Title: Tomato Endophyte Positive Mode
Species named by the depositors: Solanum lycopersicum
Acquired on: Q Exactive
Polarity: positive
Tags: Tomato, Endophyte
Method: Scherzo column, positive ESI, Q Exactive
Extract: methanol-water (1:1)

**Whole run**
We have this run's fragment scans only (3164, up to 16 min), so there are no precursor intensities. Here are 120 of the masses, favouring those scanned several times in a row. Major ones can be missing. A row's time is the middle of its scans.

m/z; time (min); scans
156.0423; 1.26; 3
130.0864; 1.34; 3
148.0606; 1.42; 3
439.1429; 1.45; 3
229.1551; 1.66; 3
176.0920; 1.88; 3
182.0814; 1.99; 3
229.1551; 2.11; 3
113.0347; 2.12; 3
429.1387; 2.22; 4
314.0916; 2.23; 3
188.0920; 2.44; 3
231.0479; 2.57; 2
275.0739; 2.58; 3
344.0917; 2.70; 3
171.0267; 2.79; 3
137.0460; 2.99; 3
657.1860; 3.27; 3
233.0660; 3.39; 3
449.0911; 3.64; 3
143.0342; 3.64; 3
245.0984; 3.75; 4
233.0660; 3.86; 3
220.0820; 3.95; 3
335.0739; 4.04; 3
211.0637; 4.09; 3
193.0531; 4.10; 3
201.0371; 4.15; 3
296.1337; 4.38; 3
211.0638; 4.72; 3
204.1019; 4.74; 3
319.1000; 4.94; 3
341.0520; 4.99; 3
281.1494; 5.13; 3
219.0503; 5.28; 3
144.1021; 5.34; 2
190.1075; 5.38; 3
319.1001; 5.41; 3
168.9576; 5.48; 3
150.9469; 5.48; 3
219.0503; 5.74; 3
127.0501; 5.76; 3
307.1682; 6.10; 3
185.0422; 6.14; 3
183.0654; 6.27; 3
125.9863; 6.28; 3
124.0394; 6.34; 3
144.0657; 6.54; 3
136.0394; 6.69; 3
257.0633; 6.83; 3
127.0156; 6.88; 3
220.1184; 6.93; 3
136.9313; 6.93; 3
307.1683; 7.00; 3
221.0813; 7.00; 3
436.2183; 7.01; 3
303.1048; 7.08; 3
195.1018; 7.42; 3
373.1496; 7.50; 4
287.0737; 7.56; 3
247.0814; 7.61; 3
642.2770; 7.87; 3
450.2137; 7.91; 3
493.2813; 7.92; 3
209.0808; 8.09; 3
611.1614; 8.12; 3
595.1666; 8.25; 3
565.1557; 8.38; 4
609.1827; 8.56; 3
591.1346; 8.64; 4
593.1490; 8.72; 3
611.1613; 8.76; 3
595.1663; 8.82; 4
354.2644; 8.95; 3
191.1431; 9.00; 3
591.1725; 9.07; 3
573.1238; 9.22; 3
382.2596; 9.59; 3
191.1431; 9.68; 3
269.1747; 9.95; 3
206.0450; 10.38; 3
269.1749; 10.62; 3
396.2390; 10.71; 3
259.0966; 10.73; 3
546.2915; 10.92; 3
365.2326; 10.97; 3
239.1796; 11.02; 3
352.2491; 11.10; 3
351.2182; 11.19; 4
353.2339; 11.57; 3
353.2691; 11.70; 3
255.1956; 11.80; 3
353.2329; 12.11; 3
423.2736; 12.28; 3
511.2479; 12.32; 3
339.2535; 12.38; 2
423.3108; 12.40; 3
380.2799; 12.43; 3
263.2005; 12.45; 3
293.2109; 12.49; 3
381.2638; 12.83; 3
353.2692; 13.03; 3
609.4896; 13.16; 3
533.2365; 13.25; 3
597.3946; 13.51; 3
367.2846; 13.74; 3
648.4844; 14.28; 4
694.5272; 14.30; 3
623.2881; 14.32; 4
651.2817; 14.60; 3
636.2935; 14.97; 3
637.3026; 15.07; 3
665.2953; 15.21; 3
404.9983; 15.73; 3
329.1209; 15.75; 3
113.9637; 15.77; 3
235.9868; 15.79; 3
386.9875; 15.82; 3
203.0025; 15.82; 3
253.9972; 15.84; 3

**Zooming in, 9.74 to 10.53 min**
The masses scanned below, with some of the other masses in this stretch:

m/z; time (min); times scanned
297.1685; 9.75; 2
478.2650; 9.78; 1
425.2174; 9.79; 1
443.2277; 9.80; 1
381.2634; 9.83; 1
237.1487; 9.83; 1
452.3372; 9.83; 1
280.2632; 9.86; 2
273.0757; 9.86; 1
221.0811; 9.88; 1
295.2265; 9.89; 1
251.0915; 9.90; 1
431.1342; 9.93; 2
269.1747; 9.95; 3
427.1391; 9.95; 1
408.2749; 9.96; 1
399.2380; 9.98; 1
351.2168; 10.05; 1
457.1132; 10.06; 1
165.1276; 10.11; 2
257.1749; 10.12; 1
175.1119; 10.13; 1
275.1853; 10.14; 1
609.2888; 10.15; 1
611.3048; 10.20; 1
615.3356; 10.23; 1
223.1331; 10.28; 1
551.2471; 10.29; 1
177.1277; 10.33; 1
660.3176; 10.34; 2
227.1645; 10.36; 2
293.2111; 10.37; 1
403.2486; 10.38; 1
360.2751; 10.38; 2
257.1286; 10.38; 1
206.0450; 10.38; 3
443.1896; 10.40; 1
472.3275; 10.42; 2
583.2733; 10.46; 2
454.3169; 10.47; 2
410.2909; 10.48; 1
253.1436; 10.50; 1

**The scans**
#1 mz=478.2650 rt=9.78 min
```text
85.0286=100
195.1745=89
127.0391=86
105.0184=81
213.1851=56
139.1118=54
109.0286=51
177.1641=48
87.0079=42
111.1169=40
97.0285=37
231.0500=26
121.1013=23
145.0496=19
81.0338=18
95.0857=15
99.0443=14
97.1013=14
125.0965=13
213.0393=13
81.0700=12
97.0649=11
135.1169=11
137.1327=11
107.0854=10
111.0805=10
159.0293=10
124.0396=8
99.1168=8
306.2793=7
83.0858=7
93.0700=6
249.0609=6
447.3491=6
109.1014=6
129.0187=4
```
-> Likely formula C22H36O10 ([M+NH4]+, ion C22H40NO10+).
Annotated peaks: 81.0338 C5H5O+; 81.0700 C6H9+; 83.0858 C6H11+; 85.0286 C4H5O2+; 87.0079 C3H3O3+; 93.0700 C7H9+; 95.0857 C7H11+; 97.0285 C5H5O2+; 97.0649 C6H9O+; 97.1013 C7H13+; 99.0443 C5H7O2+; 99.1168 C7H15+; 105.0184 C3H5O4+; 107.0854 C8H11+; 109.0286 C6H5O2+; 109.1014 C8H13+; 111.0805 C7H11O+; 111.1169 C8H15+; 121.1013 C9H13+; 125.0965 C8H13O+; 127.0391 C6H7O3+; 129.0187 C5H5O4+; 135.1169 C10H15+; 137.1327 C10H17+; 139.1118 C9H15O+; 145.0496 C6H9O4+; 159.0293 C6H7O5+; 177.1641 C13H21+; 195.1745 C13H23O+; 213.0393 C9H9O6+; 213.1851 C13H25O2+; 231.0500 C9H11O7+; 249.0609 C9H13O8+

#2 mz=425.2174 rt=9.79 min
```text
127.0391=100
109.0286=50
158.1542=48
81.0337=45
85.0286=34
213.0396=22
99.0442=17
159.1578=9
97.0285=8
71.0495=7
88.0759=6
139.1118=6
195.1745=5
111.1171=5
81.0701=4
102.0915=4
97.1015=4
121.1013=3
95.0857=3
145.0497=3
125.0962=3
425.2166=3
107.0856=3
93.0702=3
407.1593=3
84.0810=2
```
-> Elutes with scan 1, and together they fit one molecule, C22H36O10, as [M+NH4]+ there and [M+H-2H2O]+ here. The ion is then C22H33O8+.
Annotated peaks: 71.0495 C4H7O+; 81.0337 C5H5O+; 81.0701 C6H9+; 85.0286 C4H5O2+; 97.0285 C5H5O2+; 99.0442 C5H7O2+; 109.0286 C6H5O2+; 111.1171 C8H15+; 127.0391 C6H7O3+; 139.1118 C9H15O+; 195.1745 C13H23O+; 213.0396 C9H9O6+; 425.2166 C22H33O8+ (precursor)

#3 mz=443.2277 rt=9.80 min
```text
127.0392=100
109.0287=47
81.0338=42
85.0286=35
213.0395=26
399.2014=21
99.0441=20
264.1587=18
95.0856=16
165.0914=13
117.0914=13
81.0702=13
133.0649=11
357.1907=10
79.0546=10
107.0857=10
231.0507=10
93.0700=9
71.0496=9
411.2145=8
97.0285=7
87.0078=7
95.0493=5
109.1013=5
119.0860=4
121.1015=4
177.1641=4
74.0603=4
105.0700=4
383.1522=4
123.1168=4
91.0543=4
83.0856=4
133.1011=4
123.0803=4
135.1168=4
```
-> Appears at about the same time as scan 1, and together they fit one molecule, C22H36O10, as [M+NH4]+ there and [M+H-H2O]+ here. The ion is then C22H35O9+.
Annotated peaks: 71.0496 C4H7O+; 79.0546 C6H7+; 81.0338 C5H5O+; 81.0702 C6H9+; 85.0286 C4H5O2+; 87.0078 C3H3O3+; 93.0700 C7H9+; 95.0493 C6H7O+; 95.0856 C7H11+; 97.0285 C5H5O2+; 99.0441 C5H7O2+; 107.0857 C8H11+; 109.0287 C6H5O2+; 109.1013 C8H13+; 117.0914 C6H13O2+; 119.0860 C9H11+; 121.1015 C9H13+; 127.0392 C6H7O3+; 133.0649 C9H9O+; 165.0914 C10H13O2+; 177.1641 C13H21+; 213.0395 C9H9O6+; 231.0507 C9H11O7+; 357.1907 C18H29O7+ (C4H6O2 lost); 399.2014 C20H31O8+ (C2H4O lost)

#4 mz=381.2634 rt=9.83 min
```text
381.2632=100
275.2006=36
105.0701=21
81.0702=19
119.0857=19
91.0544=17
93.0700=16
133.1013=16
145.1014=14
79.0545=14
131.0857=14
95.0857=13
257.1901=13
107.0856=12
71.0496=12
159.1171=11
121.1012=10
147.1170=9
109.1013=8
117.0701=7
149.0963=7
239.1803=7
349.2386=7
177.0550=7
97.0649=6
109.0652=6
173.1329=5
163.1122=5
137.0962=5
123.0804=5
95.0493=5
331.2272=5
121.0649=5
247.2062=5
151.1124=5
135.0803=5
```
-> Likely formula C22H36O5 ([M+H]+, ion C22H37O5+).
Annotated peaks: 71.0496 C4H7O+; 79.0545 C6H7+; 81.0702 C6H9+; 91.0544 C7H7+; 93.0700 C7H9+; 95.0493 C6H7O+; 95.0857 C7H11+; 97.0649 C6H9O+; 105.0701 C8H9+; 107.0856 C8H11+; 109.0652 C7H9O+; 109.1013 C8H13+; 117.0701 C9H9+; 119.0857 C9H11+; 121.0649 C8H9O+; 121.1012 C9H13+; 123.0804 C8H11O+; 131.0857 C10H11+; 133.1013 C10H13+; 135.0803 C9H11O+; 137.0962 C9H13O+; 145.1014 C11H13+; 147.1170 C11H15+; 149.0963 C10H13O+; 151.1124 C10H15O+; 159.1171 C12H15+; 163.1122 C11H15O+; 173.1329 C13H17+; 177.0550 C10H9O3+; 247.2062 C17H27O+; 275.2006 C18H27O2+; 331.2272 C21H31O3+; 349.2386 C21H33O4+ (CH4O lost); 381.2632 C22H37O5+ (precursor)

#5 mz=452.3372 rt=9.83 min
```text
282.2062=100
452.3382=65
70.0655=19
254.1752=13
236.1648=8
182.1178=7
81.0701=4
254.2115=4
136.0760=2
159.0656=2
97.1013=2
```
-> Best ion formula, uncertain: C26H46NO5+.
Annotated peaks: 70.0655 C4H8N+; 182.1178 C10H16NO2+; 236.1648 C14H22NO2+; 254.1752 C14H24NO3+; 282.2062 C16H28NO3+; 452.3382 C26H46NO5+ (precursor)

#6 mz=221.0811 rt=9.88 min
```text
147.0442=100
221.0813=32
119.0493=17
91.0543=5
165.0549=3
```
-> Composition C12H13O4+; not identified further.
Annotated peaks: 91.0543 C7H7+; 119.0493 C8H7O+; 147.0442 C9H7O2+ (C3H6O2 lost); 221.0813 C12H13O4+ (precursor)

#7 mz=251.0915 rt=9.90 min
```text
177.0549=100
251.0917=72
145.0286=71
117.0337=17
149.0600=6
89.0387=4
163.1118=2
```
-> Composition C13H15O5+; not identified further. Class: Cinnamic acids and derivatives.
Annotated peaks: 117.0337 C8H5O+; 145.0286 C9H5O2+; 149.0600 C9H9O2+; 177.0549 C10H9O3+ (C3H6O2 lost); 251.0917 C13H15O5+ (precursor)
Ranked candidates: COc1cc(C=CC(=O)OCC2CO2)ccc1O as [M+H]+ 0.17; 1-feruloyl-glycerol, COc1cc(C=CC(=O)OCC(O)CO)ccc1O as [M+H-H2O]+ 0.16; none of these 0.67

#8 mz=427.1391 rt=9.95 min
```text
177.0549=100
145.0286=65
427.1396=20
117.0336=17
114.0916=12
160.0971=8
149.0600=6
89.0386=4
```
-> Composition C23H23O8+; not identified further. Class: Cinnamic acids and derivatives.
Annotated peaks: 117.0336 C8H5O+; 145.0286 C9H5O2+; 149.0600 C9H9O2+; 177.0549 C10H9O3+; 427.1396 C23H23O8+ (precursor)
Ranked candidates for C23H24O9 [M+H-H2O]+: Diferuloyl glycerol, COc1cc(C=CC(=O)OCC(O)COC(=O)C=Cc2ccc(O)c(OC)c2)ccc1O 0.14; 1,2-diferuloyl-glycerol, COc1cc(C=CC(=O)OCC(CO)OC(=O)C=Cc2ccc(O)c(OC)c2)ccc1O 0.08; none of these 0.78

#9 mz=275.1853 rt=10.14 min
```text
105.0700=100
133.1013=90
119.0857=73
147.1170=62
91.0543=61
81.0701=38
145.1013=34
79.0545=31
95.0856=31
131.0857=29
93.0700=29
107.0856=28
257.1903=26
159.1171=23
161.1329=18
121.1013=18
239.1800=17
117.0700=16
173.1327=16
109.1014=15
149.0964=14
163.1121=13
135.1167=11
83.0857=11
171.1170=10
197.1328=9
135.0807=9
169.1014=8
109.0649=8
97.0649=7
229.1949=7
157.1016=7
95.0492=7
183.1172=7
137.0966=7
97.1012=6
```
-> Likely formula C14H26O5 ([M+H]+, ion C14H27O5+).
Annotated peaks: 79.0545 C6H7+; 81.0701 C6H9+; 83.0857 C6H11+; 91.0543 C7H7+; 93.0700 C7H9+; 95.0492 C6H7O+; 95.0856 C7H11+; 97.0649 C6H9O+; 97.1012 C7H13+; 105.0700 C8H9+; 107.0856 C8H11+; 109.0649 C7H9O+; 109.1014 C8H13+; 117.0700 C9H9+; 119.0857 C9H11+; 121.1013 C9H13+; 131.0857 C10H11+; 133.1013 C10H13+; 135.0807 C9H11O+; 135.1167 C10H15+; 137.0966 C9H13O+; 145.1013 C11H13+; 147.1170 C11H15+; 149.0964 C10H13O+; 157.1016 C12H13+; 159.1171 C12H15+; 161.1329 C12H17+; 163.1121 C11H15O+; 171.1170 C13H15+; 173.1327 C13H17+

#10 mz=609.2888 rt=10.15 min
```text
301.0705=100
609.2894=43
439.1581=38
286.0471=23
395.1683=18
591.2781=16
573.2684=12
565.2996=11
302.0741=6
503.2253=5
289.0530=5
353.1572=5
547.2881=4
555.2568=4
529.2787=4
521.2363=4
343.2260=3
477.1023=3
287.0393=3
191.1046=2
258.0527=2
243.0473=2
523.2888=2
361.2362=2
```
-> Best ion formula, uncertain: C29H46NaO12+.
Annotated peaks: 286.0471 C15H10O6+•; 289.0530 C9H14NaO9+; 301.0705 C16H13O6+; 353.1572 C16H26NaO7+; 395.1683 C18H28NaO8+; 439.1581 C19H28NaO10+; 503.2253 C25H36NaO9+; 529.2787 C28H42NaO8+ (CH4O4 lost); 547.2881 C28H44NaO9+ (CH2O3 lost); 565.2996 C28H46NaO10+ (CO2 lost); 591.2781 C29H44NaO11+ (H2O lost); 609.2894 C29H46NaO12+ (precursor)

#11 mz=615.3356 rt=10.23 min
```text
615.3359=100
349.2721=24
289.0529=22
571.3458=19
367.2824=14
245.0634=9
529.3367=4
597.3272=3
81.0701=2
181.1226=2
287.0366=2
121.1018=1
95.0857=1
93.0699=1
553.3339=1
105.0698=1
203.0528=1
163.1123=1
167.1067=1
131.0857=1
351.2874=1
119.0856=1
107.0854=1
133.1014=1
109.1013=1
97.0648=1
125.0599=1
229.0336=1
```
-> Likely formula C29H52O12 ([M+Na]+, ion C29H52NaO12+).
Annotated peaks: 81.0701 C6H9+; 93.0699 C7H9+; 95.0857 C7H11+; 105.0698 C8H9+; 107.0854 C8H11+; 119.0856 C9H11+; 121.1018 C9H13+; 131.0857 C10H11+; 133.1014 C10H13+; 163.1123 C11H15O+; 167.1067 C10H15O2+; 181.1226 C11H17O2+; 203.0528 C6H12NaO6+; 245.0634 C8H14NaO7+; 287.0366 C9H12NaO9+; 289.0529 C9H14NaO9+; 349.2721 C20H38NaO3+; 351.2874 C20H40NaO3+; 367.2824 C20H40NaO4+; 529.3367 C26H50NaO9+ (C3H2O3 lost); 553.3339 C28H50NaO9+ (CH2O3 lost); 571.3458 C28H52NaO10+ (CO2 lost); 597.3272 C29H50NaO11+ (H2O lost); 615.3359 C29H52NaO12+ (precursor)

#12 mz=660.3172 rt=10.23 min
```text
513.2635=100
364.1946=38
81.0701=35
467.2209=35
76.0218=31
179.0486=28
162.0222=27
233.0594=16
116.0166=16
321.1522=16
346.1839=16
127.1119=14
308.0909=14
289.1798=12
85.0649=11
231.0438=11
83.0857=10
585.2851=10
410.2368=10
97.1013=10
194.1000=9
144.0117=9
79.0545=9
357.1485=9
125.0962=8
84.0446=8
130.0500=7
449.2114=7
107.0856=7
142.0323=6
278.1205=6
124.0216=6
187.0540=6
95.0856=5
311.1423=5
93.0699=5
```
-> Likely formula C30H49N3O11S ([M+H]+, ion C30H50N3O11S+). Class: Carboxylic acids and derivatives.
Annotated peaks: 76.0218 C2H6NS+; 79.0545 C6H7+; 81.0701 C6H9+; 83.0857 C6H11+; 84.0446 C4H6NO+; 85.0649 C5H9O+; 93.0699 C7H9+; 95.0856 C7H11+; 97.1013 C7H13+; 107.0856 C8H11+; 116.0166 C4H6NOS+; 124.0216 C6H6NS+; 125.0962 C8H13O+; 127.1119 C8H15O+; 130.0500 C5H8NO3+; 142.0323 C6H8NOS+; 144.0117 C5H6NO2S+; 162.0222 C5H8NO3S+; 194.1000 C11H16NS+; 278.1205 C15H20NO2S+; 289.1798 C18H25O3+; 321.1522 C18H25O3S+; 364.1946 C20H30NO3S+; 410.2368 C22H36NO4S+; 449.2114 C23H33N2O5S+; 467.2209 C23H35N2O6S+; 513.2635 C25H41N2O7S+; 585.2851 C28H45N2O9S+ (C2H5NO2 lost)

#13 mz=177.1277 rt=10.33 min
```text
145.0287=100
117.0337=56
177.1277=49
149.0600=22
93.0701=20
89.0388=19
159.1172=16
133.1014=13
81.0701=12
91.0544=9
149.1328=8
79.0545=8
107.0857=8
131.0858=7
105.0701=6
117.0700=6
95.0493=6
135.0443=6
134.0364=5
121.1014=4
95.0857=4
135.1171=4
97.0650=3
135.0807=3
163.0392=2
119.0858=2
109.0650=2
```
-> Composition C12H17O+; not identified further. Some main peaks are unassigned, so the spectrum may be mixed.

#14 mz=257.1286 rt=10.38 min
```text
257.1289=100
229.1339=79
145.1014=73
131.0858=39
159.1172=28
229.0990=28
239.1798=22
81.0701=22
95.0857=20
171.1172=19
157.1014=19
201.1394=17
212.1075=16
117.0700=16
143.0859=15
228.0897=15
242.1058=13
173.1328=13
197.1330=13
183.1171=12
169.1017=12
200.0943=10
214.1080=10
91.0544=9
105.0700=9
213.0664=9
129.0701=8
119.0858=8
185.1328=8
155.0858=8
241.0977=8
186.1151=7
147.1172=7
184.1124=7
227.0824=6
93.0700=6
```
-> Best ion formula, uncertain: C15H17N2O2+.
Annotated peaks: 81.0701 C6H9+; 91.0544 C7H7+; 93.0700 C7H9+; 95.0857 C7H11+; 105.0700 C8H9+; 117.0700 C9H9+; 119.0858 C9H11+; 129.0701 C10H9+; 131.0858 C10H11+; 143.0859 C11H11+; 145.1014 C11H13+; 147.1172 C11H15+; 155.0858 C12H11+; 157.1014 C12H13+; 159.1172 C12H15+ (C3H2N2O2 lost); 169.1017 C13H13+ (C2H4N2O2 lost); 171.1172 C13H15+ (C2H2N2O2 lost); 173.1328 C13H17+ (C2N2O2 lost); 183.1171 C14H15+ (CH2N2O2 lost); 184.1124 C13H14N+ (C2H3NO2 lost); 185.1328 C14H17+ (CN2O2 lost); 200.0943 C12H12N2O+•; 201.1394 C13H17N2+ (C2O2 lost); 212.1075 C14H14NO+ (CH3NO lost); 213.0664 C12H9N2O2+ (C3H8 lost); 227.0824 C13H11N2O2+ (C2H6 lost); 228.0897 C13H12N2O2+•; 229.1339 C14H17N2O+ (CO lost); 241.0977 C14H13N2O2+ (CH4 lost); 242.1058 C14H14N2O2+•; 257.1289 C15H17N2O2+ (precursor)

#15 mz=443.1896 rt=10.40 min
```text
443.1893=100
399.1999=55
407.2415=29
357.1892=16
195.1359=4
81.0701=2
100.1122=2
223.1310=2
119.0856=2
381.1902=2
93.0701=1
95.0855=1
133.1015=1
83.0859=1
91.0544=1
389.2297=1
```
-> Likely formula C19H32O10 ([M+Na]+, ion C19H32NaO10+).
Annotated peaks: 81.0701 C6H9+; 195.1359 C10H20NaO2+; 357.1892 C16H30NaO7+ (C3H2O3 lost); 399.1999 C18H32NaO8+ (CO2 lost); 443.1893 C19H32NaO10+ (precursor)

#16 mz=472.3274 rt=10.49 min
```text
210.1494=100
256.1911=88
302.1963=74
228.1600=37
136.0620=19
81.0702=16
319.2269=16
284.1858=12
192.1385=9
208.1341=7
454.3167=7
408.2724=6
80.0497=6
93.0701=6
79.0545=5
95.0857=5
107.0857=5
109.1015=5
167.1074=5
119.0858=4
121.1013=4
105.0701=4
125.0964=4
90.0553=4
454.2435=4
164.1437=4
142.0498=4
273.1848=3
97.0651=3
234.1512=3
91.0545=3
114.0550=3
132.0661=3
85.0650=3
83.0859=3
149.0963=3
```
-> Composition C25H46NO7+; not identified further. Another ion of the same compound would help confirm this.
Annotated peaks: 79.0545 C6H7+; 80.0497 C5H6N+; 81.0702 C6H9+; 90.0553 C3H8NO2+; 93.0701 C7H9+; 95.0857 C7H11+; 105.0701 C8H9+; 107.0857 C8H11+; 109.1015 C8H13+; 119.0858 C9H11+; 121.1013 C9H13+; 125.0964 C8H13O+; 167.1074 C10H15O2+; 192.1385 C12H18NO+; 208.1341 C12H18NO2+; 210.1494 C12H20NO2+; 228.1600 C12H22NO3+; 256.1911 C14H26NO3+; 284.1858 C15H26NO4+; 302.1963 C15H28NO5+; 454.3167 C25H44NO6+ (H2O lost)

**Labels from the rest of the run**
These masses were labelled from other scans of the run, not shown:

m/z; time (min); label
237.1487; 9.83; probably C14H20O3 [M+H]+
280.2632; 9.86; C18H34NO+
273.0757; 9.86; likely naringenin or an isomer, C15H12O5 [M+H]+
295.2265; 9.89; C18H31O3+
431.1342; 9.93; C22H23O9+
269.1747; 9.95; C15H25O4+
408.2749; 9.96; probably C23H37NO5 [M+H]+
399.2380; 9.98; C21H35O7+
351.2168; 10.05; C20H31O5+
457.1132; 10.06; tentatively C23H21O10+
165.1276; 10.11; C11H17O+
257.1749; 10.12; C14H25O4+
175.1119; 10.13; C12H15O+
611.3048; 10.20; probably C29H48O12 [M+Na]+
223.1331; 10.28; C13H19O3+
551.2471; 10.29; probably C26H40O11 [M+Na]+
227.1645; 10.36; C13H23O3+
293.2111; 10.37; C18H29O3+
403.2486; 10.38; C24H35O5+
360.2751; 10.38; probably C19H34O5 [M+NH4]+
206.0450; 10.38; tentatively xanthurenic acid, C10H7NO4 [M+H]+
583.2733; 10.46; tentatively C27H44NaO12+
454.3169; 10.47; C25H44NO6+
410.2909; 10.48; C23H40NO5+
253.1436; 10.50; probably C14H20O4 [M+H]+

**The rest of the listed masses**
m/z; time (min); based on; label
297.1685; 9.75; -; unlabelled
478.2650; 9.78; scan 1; probably C22H36O10 [M+NH4]+
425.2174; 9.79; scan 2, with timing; probably [M+H-2H2O]+ of the molecule that gives 478.2650 (C22H36O10)
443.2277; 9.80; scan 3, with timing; probably [M+H-H2O]+ of the molecule that gives 478.2650 (C22H36O10)
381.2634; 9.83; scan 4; probably C22H36O5 [M+H]+
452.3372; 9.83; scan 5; tentatively C26H46NO5+
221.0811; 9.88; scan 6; C12H13O4+
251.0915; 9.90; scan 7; C13H15O5+
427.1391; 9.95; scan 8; C23H23O8+
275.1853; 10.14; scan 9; probably C14H26O5 [M+H]+
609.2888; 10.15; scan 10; tentatively C29H46NaO12+
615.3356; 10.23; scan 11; probably C29H52O12 [M+Na]+
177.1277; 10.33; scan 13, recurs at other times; probably C12H17O+ (the spectrum may be mixed) (perhaps background, or a peak's tail)
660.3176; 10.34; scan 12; probably C30H49N3O11S [M+H]+
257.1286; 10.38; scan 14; tentatively C15H17N2O2+
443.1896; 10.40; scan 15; probably C19H32O10 [M+Na]+
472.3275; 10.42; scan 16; probably C25H46NO7+

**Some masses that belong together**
- At 9.78 min, 3 masses probably come from one molecule, C22H36O10: 478.2650 [M+NH4]+, 443.2277 [M+H-H2O]+ and 425.2174 [M+H-2H2O]+.